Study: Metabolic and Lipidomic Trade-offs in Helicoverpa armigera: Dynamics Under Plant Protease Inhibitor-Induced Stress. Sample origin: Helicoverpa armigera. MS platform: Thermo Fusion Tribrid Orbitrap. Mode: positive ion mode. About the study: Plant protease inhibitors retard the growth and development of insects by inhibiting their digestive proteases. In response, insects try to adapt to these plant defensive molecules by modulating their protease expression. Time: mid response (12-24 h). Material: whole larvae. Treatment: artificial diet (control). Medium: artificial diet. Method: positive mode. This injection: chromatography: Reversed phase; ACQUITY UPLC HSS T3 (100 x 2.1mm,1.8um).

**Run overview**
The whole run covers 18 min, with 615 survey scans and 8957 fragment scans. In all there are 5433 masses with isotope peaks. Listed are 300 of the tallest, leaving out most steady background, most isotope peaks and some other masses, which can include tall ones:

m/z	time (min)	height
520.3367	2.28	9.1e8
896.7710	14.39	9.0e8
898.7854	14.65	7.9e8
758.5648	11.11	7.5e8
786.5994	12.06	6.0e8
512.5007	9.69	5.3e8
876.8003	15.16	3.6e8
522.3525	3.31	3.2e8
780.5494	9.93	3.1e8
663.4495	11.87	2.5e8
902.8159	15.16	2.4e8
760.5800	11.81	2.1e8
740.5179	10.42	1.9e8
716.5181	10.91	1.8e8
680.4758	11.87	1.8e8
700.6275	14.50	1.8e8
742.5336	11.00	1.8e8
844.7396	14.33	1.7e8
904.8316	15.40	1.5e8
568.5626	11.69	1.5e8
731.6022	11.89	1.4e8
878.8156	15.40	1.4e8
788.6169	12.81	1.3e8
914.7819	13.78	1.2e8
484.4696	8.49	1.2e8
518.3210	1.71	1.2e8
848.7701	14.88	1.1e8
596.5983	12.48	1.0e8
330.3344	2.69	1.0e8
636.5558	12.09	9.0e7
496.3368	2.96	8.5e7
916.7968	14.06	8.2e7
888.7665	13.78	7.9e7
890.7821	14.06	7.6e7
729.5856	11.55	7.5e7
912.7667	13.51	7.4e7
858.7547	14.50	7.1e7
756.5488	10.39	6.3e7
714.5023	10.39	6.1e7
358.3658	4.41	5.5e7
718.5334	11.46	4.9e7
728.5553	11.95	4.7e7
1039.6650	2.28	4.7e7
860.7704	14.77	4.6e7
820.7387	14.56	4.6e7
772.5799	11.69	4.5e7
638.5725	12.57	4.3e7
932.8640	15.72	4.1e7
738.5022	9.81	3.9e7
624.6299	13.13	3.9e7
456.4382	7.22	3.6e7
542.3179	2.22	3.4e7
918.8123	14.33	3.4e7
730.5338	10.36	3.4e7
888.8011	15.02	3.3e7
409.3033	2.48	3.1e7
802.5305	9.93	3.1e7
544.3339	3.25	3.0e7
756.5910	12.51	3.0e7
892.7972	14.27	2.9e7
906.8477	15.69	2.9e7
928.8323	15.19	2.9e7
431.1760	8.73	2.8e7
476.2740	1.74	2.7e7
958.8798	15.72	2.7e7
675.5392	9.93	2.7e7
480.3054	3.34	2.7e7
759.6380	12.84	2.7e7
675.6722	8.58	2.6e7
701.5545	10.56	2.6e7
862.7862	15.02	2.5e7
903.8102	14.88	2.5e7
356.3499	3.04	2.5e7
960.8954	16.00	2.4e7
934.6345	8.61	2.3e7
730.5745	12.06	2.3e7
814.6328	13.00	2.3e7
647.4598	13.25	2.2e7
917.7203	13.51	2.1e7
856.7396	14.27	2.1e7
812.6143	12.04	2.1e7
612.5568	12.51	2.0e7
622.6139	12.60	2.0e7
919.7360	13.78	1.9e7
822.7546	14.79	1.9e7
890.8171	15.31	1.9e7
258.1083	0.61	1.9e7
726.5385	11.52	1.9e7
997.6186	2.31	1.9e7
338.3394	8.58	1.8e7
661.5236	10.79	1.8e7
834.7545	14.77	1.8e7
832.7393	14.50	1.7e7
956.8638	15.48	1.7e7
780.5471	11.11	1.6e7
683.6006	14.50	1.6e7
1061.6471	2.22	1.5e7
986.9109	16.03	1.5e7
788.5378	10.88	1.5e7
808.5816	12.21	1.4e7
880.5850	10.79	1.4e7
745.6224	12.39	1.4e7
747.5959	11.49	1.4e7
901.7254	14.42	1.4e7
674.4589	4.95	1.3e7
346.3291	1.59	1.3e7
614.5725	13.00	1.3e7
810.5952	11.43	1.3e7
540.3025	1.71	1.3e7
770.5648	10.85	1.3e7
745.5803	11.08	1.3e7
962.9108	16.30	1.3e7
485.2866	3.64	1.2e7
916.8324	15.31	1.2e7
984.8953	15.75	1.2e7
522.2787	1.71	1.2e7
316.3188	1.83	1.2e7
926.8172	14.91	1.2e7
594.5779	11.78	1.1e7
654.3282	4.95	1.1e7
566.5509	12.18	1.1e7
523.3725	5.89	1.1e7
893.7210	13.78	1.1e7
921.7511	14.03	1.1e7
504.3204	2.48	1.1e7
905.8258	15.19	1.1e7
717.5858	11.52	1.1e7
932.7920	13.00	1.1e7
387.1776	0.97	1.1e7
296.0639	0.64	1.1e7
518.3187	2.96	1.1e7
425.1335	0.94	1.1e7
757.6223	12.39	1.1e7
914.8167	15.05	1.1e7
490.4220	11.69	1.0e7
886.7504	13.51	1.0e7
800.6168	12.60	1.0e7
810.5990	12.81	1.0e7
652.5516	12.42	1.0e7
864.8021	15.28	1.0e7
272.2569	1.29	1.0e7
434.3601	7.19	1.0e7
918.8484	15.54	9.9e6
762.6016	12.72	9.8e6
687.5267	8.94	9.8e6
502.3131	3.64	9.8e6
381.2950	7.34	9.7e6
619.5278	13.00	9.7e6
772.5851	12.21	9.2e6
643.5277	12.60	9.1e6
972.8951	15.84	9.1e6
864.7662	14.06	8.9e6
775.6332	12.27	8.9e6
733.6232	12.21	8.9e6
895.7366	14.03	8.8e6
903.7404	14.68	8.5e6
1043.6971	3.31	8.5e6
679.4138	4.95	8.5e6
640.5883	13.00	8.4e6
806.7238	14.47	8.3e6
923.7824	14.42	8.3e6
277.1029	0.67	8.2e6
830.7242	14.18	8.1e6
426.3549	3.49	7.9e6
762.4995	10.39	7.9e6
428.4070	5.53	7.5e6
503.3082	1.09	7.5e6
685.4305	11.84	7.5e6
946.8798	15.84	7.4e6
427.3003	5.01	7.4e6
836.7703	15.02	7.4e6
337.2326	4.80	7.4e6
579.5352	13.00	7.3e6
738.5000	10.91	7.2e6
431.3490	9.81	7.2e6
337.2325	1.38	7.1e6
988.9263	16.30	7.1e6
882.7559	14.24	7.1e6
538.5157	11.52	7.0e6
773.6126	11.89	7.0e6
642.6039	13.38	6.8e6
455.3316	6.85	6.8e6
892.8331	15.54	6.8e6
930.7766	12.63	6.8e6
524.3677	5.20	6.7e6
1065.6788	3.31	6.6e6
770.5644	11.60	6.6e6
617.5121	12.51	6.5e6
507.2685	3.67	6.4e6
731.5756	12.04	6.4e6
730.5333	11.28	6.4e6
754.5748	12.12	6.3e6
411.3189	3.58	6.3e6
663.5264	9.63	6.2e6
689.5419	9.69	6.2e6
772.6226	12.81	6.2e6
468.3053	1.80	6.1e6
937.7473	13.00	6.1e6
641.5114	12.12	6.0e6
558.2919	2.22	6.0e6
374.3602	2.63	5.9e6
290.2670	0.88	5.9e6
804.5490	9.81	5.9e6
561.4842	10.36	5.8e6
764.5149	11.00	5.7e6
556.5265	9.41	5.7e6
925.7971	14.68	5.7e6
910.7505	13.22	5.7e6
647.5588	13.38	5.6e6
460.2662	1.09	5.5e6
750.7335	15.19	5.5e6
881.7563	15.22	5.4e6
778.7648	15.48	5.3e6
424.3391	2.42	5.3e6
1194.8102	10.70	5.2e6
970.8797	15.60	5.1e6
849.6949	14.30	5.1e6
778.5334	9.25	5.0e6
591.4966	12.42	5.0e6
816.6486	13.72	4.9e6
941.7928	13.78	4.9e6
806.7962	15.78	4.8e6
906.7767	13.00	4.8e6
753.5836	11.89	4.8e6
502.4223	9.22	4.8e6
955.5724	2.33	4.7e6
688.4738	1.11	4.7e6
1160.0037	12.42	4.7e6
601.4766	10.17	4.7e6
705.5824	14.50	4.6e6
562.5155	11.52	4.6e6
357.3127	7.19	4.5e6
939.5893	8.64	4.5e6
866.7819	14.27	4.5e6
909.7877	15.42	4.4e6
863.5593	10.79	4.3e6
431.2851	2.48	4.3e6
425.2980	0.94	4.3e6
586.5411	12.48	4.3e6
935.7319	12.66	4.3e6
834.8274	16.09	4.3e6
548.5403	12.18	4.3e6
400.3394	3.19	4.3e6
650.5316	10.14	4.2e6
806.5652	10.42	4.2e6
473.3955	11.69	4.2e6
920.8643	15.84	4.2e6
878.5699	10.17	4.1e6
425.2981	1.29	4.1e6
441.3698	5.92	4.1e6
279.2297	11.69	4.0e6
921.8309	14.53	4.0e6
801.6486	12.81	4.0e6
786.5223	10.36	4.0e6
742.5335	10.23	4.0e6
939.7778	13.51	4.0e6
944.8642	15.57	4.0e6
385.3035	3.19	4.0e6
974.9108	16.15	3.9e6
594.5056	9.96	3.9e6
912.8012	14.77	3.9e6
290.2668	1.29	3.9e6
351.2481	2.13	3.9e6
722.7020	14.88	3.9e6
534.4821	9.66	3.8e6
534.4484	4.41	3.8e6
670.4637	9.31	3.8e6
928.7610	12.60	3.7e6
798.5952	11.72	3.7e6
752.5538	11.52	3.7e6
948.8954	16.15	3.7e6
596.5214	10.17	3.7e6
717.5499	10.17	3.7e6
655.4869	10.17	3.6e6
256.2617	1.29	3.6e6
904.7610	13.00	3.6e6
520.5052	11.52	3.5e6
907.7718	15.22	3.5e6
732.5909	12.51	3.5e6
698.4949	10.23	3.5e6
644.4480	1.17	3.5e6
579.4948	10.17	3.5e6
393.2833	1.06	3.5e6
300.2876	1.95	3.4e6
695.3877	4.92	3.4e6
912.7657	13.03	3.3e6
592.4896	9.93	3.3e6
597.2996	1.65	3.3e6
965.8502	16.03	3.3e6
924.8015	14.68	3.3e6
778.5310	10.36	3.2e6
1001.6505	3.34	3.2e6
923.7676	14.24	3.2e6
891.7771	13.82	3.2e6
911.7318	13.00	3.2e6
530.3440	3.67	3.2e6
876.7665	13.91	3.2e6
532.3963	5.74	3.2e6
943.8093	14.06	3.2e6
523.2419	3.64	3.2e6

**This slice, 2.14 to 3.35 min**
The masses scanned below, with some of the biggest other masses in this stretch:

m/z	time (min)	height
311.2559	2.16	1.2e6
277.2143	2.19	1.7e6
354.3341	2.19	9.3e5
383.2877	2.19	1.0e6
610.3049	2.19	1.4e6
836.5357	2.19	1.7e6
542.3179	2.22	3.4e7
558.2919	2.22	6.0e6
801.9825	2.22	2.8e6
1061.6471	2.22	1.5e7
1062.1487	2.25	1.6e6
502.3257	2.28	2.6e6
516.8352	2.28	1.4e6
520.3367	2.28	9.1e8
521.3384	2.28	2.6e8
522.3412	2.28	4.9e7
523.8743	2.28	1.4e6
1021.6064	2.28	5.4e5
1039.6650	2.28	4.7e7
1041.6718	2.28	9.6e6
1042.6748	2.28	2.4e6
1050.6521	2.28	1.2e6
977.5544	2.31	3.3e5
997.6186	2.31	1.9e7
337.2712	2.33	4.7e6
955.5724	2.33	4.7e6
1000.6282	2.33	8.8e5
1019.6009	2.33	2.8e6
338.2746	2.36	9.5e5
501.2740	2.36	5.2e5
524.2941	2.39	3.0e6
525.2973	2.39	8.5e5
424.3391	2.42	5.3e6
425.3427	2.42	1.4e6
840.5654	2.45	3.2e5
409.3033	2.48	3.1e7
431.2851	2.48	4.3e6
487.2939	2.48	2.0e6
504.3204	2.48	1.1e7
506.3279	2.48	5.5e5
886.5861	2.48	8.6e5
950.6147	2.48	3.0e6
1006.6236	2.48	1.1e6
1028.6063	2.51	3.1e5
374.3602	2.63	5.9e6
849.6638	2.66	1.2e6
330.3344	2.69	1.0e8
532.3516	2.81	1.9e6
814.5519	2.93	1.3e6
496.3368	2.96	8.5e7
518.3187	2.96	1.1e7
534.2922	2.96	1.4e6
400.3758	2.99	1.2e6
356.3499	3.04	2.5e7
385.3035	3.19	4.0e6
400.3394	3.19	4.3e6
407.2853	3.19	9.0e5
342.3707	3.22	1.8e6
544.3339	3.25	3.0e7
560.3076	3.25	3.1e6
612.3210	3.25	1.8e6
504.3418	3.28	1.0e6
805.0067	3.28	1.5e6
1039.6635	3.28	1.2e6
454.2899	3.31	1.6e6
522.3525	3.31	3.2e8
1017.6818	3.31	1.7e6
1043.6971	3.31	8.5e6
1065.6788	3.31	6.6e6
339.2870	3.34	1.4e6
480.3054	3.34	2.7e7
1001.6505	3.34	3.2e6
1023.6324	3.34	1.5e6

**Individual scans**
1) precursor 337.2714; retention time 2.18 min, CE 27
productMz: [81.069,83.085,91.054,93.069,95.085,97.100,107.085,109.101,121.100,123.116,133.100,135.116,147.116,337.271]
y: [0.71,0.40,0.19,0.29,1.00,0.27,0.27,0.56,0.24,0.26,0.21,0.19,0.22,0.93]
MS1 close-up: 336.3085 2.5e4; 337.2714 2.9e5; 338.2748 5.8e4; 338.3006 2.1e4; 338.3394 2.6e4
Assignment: Fragments: 109.101 C8H13+, 95.085 C7H11+, 83.085 C6H11+, 81.069 C6H9+. Likely formula C21H38O4 ([M+H-H2O]+, ion C21H37O3+).

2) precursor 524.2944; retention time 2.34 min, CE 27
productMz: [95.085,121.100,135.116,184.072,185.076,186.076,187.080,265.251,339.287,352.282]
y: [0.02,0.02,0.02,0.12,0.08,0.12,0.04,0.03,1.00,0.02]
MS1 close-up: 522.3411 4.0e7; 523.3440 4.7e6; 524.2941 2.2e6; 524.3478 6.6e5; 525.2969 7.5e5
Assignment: Fragment formulas: 339.287 C21H39O3+, 186.076 C8H12NO4+, 184.072 C5H15NO4P+. Likely formula C24H46NO9P ([M+H]+, ion C24H47NO9P+). Class: Glycerophospholipids.

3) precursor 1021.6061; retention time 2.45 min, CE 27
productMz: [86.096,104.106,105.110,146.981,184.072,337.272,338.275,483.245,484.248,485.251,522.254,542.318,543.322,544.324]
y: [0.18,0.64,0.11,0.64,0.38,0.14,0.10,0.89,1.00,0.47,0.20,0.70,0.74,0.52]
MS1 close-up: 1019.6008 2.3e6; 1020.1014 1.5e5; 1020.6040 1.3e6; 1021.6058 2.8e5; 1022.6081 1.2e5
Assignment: Low-mass fragments fit 104.106 C5H14NO+, 86.096 C5H12N+. Commonly read as 104.106 (choline), though other structures fit. No formula scored well. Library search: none.

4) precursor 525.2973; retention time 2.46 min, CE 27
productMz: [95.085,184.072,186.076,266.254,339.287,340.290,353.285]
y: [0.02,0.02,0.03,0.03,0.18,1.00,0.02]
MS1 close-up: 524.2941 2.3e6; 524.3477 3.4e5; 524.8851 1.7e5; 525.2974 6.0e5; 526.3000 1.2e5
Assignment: The ion is C24H47NO9P+. Class: Glycerophospholipids. The selected precursor is its M+1 isotope peak.

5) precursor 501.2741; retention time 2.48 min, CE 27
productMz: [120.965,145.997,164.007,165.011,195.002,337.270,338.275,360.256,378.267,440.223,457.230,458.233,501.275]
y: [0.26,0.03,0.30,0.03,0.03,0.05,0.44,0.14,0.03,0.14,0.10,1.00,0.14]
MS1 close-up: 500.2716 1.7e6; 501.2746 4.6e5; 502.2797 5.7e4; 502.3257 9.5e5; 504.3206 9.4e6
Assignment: Precursor loses C2H8NO4P to 360.256. Probably LPE 18:2, C23H44NO7P, as [M+Na]+. The selected precursor is its M+1 isotope peak.

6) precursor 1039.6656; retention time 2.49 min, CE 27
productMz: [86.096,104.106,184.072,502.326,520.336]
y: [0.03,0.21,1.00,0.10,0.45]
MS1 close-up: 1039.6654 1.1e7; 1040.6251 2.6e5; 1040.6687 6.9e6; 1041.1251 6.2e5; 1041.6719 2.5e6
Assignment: Peaks explained: 184.072 C5H15NO4P+, 104.106 C5H14NO+. Ion formula probably C52H101N2O14P2+. Class: Glycerophospholipids.

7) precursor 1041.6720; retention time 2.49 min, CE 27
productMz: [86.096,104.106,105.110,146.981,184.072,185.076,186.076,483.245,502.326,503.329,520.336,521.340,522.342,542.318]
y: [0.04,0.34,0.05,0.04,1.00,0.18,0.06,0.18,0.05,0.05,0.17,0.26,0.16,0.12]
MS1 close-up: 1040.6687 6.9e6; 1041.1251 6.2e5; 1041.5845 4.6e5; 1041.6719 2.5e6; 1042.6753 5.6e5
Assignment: Ion formula probably C52H101N2O14P2+. The selected precursor is its M+2 isotope peak.

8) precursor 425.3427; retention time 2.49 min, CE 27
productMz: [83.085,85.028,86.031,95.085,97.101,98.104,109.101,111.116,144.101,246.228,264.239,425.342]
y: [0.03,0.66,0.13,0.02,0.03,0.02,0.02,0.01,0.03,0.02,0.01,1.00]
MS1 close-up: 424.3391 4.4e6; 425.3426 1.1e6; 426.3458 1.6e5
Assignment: A weak lead: CAR 18:2, C25H46NO4, [M]+. The selected precursor is its M+1 isotope peak.

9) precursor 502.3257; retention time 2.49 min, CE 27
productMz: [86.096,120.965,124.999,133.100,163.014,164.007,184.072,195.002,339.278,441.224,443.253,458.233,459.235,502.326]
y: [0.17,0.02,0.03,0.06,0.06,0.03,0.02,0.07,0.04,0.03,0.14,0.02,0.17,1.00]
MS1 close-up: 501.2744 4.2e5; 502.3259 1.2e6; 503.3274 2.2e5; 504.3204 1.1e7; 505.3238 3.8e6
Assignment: Elutes with scan 6, which has this ion among its fragments, so it may be a piece broken off in the ion source. Without that clue: Precursor loses C3H9N to 443.253. A weak lead: LPC 18:2, C26H50NO7P, [M+H-H2O]+.

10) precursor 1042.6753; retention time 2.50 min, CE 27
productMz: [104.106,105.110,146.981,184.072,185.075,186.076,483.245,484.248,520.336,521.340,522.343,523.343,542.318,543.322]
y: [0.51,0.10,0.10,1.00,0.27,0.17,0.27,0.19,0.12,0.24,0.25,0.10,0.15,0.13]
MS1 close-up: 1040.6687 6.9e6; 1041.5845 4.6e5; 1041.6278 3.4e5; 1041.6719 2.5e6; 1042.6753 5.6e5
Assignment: Low-mass fragments fit 104.106 C5H14NO+. Commonly read as 104.106 (choline), though other structures fit. No formula scored well. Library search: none.

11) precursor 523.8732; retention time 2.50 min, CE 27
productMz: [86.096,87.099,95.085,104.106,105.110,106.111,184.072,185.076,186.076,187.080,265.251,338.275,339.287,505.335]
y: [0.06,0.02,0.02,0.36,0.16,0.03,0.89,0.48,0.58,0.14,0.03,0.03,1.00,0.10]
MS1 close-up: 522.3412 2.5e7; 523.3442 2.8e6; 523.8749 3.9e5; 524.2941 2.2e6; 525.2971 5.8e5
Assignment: Low-mass fragments fit 104.106 C5H14NO+, 86.096 C5H12N+. Commonly read as 104.106 (choline), though other structures fit. No formula scored well. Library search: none. The spectrum may be mixed.

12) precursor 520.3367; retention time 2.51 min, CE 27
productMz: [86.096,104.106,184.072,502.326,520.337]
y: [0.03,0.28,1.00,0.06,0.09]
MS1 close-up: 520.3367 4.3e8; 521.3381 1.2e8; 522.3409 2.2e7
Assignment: Fragments: 502.326 C26H49NO6P+, 184.072 C5H15NO4P+, 104.106 C5H14NO+. Level 3: LPC 18:2 | C26H50NO7P | [M+H]+.

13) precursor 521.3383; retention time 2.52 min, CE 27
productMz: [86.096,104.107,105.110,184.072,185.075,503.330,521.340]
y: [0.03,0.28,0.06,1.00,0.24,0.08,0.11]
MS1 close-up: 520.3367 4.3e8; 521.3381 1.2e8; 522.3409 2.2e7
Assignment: Probably LPC 18:2, C26H50NO7P, as [M+H]+. The selected precursor is its M+1 isotope peak.

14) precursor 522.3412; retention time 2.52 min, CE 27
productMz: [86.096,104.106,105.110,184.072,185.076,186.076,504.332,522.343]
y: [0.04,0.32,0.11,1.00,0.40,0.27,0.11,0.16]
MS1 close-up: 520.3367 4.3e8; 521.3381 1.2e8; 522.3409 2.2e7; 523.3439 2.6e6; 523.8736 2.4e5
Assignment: Precursor loses H2O to 504.332. A weak lead: LPC 18:2, C26H50NO7P, [M+H]+. The selected precursor is its M+2 isotope peak.

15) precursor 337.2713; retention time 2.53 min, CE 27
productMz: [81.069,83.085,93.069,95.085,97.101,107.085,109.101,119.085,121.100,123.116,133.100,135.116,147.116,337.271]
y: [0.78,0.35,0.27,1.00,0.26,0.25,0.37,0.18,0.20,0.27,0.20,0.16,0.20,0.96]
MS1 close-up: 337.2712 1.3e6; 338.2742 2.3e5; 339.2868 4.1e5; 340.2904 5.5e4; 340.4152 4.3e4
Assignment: Fragments: 95.085 C7H11+, 81.069 C6H9+. A weak lead: MG 18:2, C21H38O4, [M+H-H2O]+.

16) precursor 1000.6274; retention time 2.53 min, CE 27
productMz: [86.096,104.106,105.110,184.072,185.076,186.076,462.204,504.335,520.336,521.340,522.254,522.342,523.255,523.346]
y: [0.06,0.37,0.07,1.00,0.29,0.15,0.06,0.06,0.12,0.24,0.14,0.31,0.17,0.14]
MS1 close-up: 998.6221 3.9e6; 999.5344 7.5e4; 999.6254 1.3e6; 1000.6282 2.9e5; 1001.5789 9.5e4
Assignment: Low-mass fragments fit 104.106 C5H14NO+, 86.096 C5H12N+. Commonly read as 104.106 (choline), though other structures fit. No formula scored well. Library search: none.

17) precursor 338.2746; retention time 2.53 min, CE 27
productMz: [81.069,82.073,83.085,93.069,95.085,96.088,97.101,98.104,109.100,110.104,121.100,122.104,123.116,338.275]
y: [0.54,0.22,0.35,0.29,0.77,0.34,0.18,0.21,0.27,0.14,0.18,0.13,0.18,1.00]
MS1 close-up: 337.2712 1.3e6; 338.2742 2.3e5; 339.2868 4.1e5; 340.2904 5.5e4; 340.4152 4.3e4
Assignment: A weak lead: MG 18:2, C21H38O4, [M+H-H2O]+. The selected precursor is its M+1 isotope peak.

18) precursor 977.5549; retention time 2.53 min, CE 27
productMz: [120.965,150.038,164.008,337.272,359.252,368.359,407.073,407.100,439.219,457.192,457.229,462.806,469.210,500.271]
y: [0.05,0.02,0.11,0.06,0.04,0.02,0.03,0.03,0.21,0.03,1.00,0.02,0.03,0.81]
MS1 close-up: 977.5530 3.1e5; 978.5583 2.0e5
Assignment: Ion formula probably C46H88N2NaO14P2+. Class: Glycerophospholipids.

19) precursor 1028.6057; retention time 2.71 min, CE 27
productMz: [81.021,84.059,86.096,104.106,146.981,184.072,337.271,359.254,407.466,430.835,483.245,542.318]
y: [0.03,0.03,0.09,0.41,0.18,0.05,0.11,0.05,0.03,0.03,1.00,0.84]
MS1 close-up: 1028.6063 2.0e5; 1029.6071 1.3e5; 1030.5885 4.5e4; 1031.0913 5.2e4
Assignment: Low-mass fragments fit 104.106 C5H14NO+, 86.096 C5H12N+. Commonly read as 104.106 (choline), though other structures fit. No formula scored well. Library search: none.

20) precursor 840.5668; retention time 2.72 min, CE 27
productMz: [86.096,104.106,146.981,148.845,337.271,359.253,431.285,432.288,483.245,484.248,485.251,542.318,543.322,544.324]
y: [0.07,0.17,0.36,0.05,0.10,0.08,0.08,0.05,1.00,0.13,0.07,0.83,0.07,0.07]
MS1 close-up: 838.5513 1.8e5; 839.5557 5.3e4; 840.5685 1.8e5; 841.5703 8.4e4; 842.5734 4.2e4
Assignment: Low-mass fragments fit 104.106 C5H14NO+, 86.096 C5H12N+. Commonly read as 104.106 (choline), though other structures fit. No formula scored well. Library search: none.

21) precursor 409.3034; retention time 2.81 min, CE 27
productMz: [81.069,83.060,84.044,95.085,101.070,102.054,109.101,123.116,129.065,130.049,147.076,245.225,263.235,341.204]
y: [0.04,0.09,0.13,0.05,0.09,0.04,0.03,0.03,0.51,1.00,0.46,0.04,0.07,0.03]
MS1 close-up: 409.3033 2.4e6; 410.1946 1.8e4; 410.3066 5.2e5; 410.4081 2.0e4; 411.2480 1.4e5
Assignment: Fragment formulas: 147.076 C5H11N2O3+, 130.049 C5H8NO3+, 129.065 C5H9N2O2+, 84.044 C4H6NO+. Likely formula C23H40N2O4 ([M+H]+, ion C23H41N2O4+). Class: Carboxylic acids and derivatives.

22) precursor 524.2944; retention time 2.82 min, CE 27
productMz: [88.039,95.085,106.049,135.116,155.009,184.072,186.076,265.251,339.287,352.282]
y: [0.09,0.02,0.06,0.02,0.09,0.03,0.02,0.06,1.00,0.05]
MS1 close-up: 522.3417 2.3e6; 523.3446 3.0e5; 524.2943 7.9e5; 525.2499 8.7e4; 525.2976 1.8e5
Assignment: Assigned product ions: 339.287 C21H39O3+, 265.251 C18H33O+, 155.009 C3H8O5P+, 88.039 C3H6NO2+. The ion is C24H47NO9P+. Class: Glycerophospholipids.

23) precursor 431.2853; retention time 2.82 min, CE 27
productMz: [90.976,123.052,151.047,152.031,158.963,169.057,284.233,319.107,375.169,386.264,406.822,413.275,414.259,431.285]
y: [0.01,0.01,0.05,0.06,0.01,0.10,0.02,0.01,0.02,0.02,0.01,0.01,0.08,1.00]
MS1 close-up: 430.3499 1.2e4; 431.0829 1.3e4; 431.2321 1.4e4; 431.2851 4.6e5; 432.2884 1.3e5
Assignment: Elutes with scan 21, and together they fit one molecule, C23H40N2O4, as [M+H]+ there and [M+Na]+ here. So this ion is probably C23H40N2NaO4+.

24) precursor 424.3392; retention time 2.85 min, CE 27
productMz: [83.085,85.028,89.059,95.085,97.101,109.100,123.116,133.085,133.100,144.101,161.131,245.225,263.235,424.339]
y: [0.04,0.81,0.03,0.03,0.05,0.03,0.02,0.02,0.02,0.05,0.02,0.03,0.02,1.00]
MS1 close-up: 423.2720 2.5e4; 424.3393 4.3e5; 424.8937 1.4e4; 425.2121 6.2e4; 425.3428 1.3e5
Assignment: Fragments: 144.101 C7H14NO2+, 97.101 C7H13+, 85.028 C4H5O2+, 83.085 C6H11+. The ion is C25H46NO4+. Class: Fatty Acyls.

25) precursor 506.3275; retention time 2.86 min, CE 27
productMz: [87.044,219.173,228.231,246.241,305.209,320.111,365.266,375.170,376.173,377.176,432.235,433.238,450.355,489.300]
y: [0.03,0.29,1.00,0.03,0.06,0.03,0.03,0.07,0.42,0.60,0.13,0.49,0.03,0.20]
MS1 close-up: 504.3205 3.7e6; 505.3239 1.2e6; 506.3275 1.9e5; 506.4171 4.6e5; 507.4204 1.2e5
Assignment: Candidate ion formulas, none certain: C29H48NO4S+, score 0.32; C25H48NO9+, score 0.12; C24H48N3O6S+, score 0.10. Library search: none. The spectrum may be mixed.

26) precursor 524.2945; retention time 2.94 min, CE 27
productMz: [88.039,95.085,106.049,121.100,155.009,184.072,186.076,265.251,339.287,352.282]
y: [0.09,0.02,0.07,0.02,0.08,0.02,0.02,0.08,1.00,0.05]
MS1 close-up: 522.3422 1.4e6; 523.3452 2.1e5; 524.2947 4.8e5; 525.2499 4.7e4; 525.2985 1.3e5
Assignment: Fragments: 339.287 C21H39O3+, 88.039 C3H6NO2+. The ion is C24H47NO9P+. Class: Glycerophospholipids.

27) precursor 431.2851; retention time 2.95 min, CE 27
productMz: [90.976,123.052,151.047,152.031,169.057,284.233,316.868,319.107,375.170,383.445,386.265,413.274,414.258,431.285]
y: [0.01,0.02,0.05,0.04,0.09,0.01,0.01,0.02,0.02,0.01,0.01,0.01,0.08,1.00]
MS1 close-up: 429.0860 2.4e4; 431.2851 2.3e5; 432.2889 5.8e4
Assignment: Elutes with scan 21, and the two masses fit one molecule, C23H40N2O4, as [M+H]+ there and [M+Na]+ here. That would make the ion C23H40N2NaO4+.

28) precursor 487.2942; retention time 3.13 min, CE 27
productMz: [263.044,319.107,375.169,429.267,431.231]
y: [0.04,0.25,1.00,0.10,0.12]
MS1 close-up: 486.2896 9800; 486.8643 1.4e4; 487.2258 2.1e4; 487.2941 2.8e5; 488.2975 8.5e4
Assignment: Precursor loses C4H8 to 431.231. Likely formula C29H43O4P ([M+H]+, ion C29H44O4P+). Class: Organic phosphoric acids and derivatives. This scan alone may not settle the call.
Chance of each structure for C29H43O4P [M+H]+:
CC(C)(C)c1cc2c(c(C(C)(C)C)c1)OP(=O)(O)Oc1c(cc(C(C)(C)C)cc1C(C)(C)C)C2, p=0.43
CC(C)(C)c1ccc2c(C(C)(C)C)c1Cc1c(C(C)(C)C)ccc(c1C(C)(C)C)OP(=O)(O)O2, p=0.03
COP1(=O)Oc2c(cc(C(C)(C)C)cc2C(C)(C)C)-c2cc(C(C)(C)C)cc(C(C)(C)C)c2O1, p=0.03
CC(C)(C)c1cc2c(c(C(C)(C)C)c1)Cc1c(cc(C(C)(C)C)cc1C(C)(C)C)OP(=O)(O)O2, p=0.03
something else, p=0.48

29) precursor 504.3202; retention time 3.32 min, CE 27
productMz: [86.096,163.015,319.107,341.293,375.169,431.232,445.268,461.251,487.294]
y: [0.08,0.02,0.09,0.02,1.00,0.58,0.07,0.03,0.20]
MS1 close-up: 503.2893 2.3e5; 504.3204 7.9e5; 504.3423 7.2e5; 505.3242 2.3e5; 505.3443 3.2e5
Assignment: Appears at about the same time as scan 28, and together they fit one molecule, C29H43O4P, as [M+H]+ there and [M+NH4]+ here. The ion is then C29H47NO4P+.
Chance of each structure for C29H43O4P [M+NH4]+:
CC(C)(C)c1cc2c(c(C(C)(C)C)c1)OP(=O)(O)Oc1c(cc(C(C)(C)C)cc1C(C)(C)C)C2, p=0.55
something else, p=0.45

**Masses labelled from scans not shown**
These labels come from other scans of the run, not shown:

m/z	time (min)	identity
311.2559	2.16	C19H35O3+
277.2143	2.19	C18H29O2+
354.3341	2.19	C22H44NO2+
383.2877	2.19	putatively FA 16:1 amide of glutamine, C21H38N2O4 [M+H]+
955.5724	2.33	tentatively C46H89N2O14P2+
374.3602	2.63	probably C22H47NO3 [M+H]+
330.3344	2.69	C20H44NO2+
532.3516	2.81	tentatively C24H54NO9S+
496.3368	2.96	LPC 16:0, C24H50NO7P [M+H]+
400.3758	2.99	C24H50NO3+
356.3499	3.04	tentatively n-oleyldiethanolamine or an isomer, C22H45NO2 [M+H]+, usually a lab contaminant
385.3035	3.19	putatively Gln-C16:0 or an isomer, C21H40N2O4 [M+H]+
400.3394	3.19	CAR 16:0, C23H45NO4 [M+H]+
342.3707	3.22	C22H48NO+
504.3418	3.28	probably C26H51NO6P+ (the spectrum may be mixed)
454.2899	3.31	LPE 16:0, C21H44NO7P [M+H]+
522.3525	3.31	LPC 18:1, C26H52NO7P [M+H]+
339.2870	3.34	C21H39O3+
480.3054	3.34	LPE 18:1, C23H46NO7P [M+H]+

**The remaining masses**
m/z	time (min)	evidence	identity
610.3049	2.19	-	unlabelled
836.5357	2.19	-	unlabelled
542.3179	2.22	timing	probably [M+Na]+ of the molecule that gives 520.3367 (LPC 18:2)
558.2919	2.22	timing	probably [M+K]+ of the molecule that gives 520.3367 (LPC 18:2)
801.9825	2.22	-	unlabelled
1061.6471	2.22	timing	probably [2M+Na]+ of the molecule that gives 520.3367 (LPC 18:2)
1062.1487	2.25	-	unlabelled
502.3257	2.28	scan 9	tentatively LPC 18:2, C26H50NO7P [M+H-H2O]+
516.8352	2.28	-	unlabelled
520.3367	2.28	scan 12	LPC 18:2, C26H50NO7P [M+H]+
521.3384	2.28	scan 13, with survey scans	probably an isotope peak of 520.3367
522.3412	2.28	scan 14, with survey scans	probably an isotope peak of 520.3367
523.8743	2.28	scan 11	unlabelled
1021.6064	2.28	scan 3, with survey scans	probably an isotope peak of 1019.6009
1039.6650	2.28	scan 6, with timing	probably [2M+H]+ of the molecule that gives 520.3367 (LPC 18:2)
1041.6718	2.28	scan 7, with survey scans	probably an isotope peak of 1039.6650
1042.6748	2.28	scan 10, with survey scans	probably an isotope peak of 1039.6650
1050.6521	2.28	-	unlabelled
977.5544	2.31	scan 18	tentatively C46H88N2NaO14P2+
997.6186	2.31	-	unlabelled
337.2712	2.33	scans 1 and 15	tentatively MG 18:2, C21H38O4 [M+H-H2O]+
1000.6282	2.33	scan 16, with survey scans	probably an isotope peak of 997.6186
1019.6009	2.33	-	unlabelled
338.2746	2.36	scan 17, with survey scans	probably an isotope peak of 337.2712
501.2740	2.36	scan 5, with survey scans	probably an isotope peak of 500.2716
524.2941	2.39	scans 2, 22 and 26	probably C24H46NO9P [M+H]+
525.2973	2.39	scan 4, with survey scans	probably an isotope peak of 524.2941
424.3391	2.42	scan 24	C25H46NO4+
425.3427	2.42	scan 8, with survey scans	probably an isotope peak of 424.3391
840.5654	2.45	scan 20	unlabelled
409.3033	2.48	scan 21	probably C23H40N2O4 [M+H]+
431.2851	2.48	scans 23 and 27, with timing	probably [M+Na]+ of the molecule that gives 409.3033 (C23H40N2O4)
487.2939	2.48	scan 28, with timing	probably [M+H]+ of the molecule that gives 504.3204 (C29H43O4P)
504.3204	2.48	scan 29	probably C29H43O4P [M+NH4]+ (the spectrum may be mixed)
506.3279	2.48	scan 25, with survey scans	probably an isotope peak of 504.3204
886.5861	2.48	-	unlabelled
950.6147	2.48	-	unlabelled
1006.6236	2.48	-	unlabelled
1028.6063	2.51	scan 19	unlabelled
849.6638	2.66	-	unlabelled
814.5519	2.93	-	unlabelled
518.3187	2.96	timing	probably [M+Na]+ of the molecule that gives 496.3368 (LPC 16:0)
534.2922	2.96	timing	probably [M+K]+ of the molecule that gives 496.3368 (LPC 16:0)
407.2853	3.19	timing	probably [M+Na]+ of the molecule that gives 385.3035 (putatively Gln-C16:0 or an isomer)
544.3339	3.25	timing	probably [M+Na]+ of the molecule that gives 522.3525 (LPC 18:1)
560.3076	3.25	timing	probably [M+K]+ of the molecule that gives 522.3525 (LPC 18:1)
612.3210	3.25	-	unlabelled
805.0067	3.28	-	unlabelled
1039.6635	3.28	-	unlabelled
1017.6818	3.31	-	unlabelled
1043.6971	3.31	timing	probably [2M+H]+ of the molecule that gives 522.3525 (LPC 18:1)
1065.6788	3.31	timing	probably [2M+Na]+ of the molecule that gives 522.3525 (LPC 18:1)
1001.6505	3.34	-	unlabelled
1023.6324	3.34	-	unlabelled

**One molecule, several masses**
- At 2.28 min, 5 masses probably come from one molecule, LPC 18:2 (C26H50NO7P): 520.3367 [M+H]+, 542.3179 [M+Na]+, 558.2919 [M+K]+, 1039.6650 [2M+H]+ and 1061.6471 [2M+Na]+.
- At 2.48 min, 2 masses probably come from one molecule, C23H40N2O4: 409.3033 [M+H]+ and 431.2851 [M+Na]+.
- At 2.48 min, 2 masses probably come from one molecule, C29H43O4P: 504.3204 [M+NH4]+ and 487.2939 [M+H]+.
- At 2.96 min, 3 masses probably come from one molecule, LPC 16:0 (C24H50NO7P): 496.3368 [M+H]+, 518.3187 [M+Na]+ and 534.2922 [M+K]+.
- At 3.19 min, 2 masses probably come from one molecule, putatively Gln-C16:0 or an isomer (C21H40N2O4): 385.3035 [M+H]+ and 407.2853 [M+Na]+.
- At 3.31 min, 5 masses probably come from one molecule, LPC 18:1 (C26H52NO7P): 522.3525 [M+H]+, 544.3339 [M+Na]+, 560.3076 [M+K]+, 1043.6971 [2M+H]+ and 1065.6788 [2M+Na]+.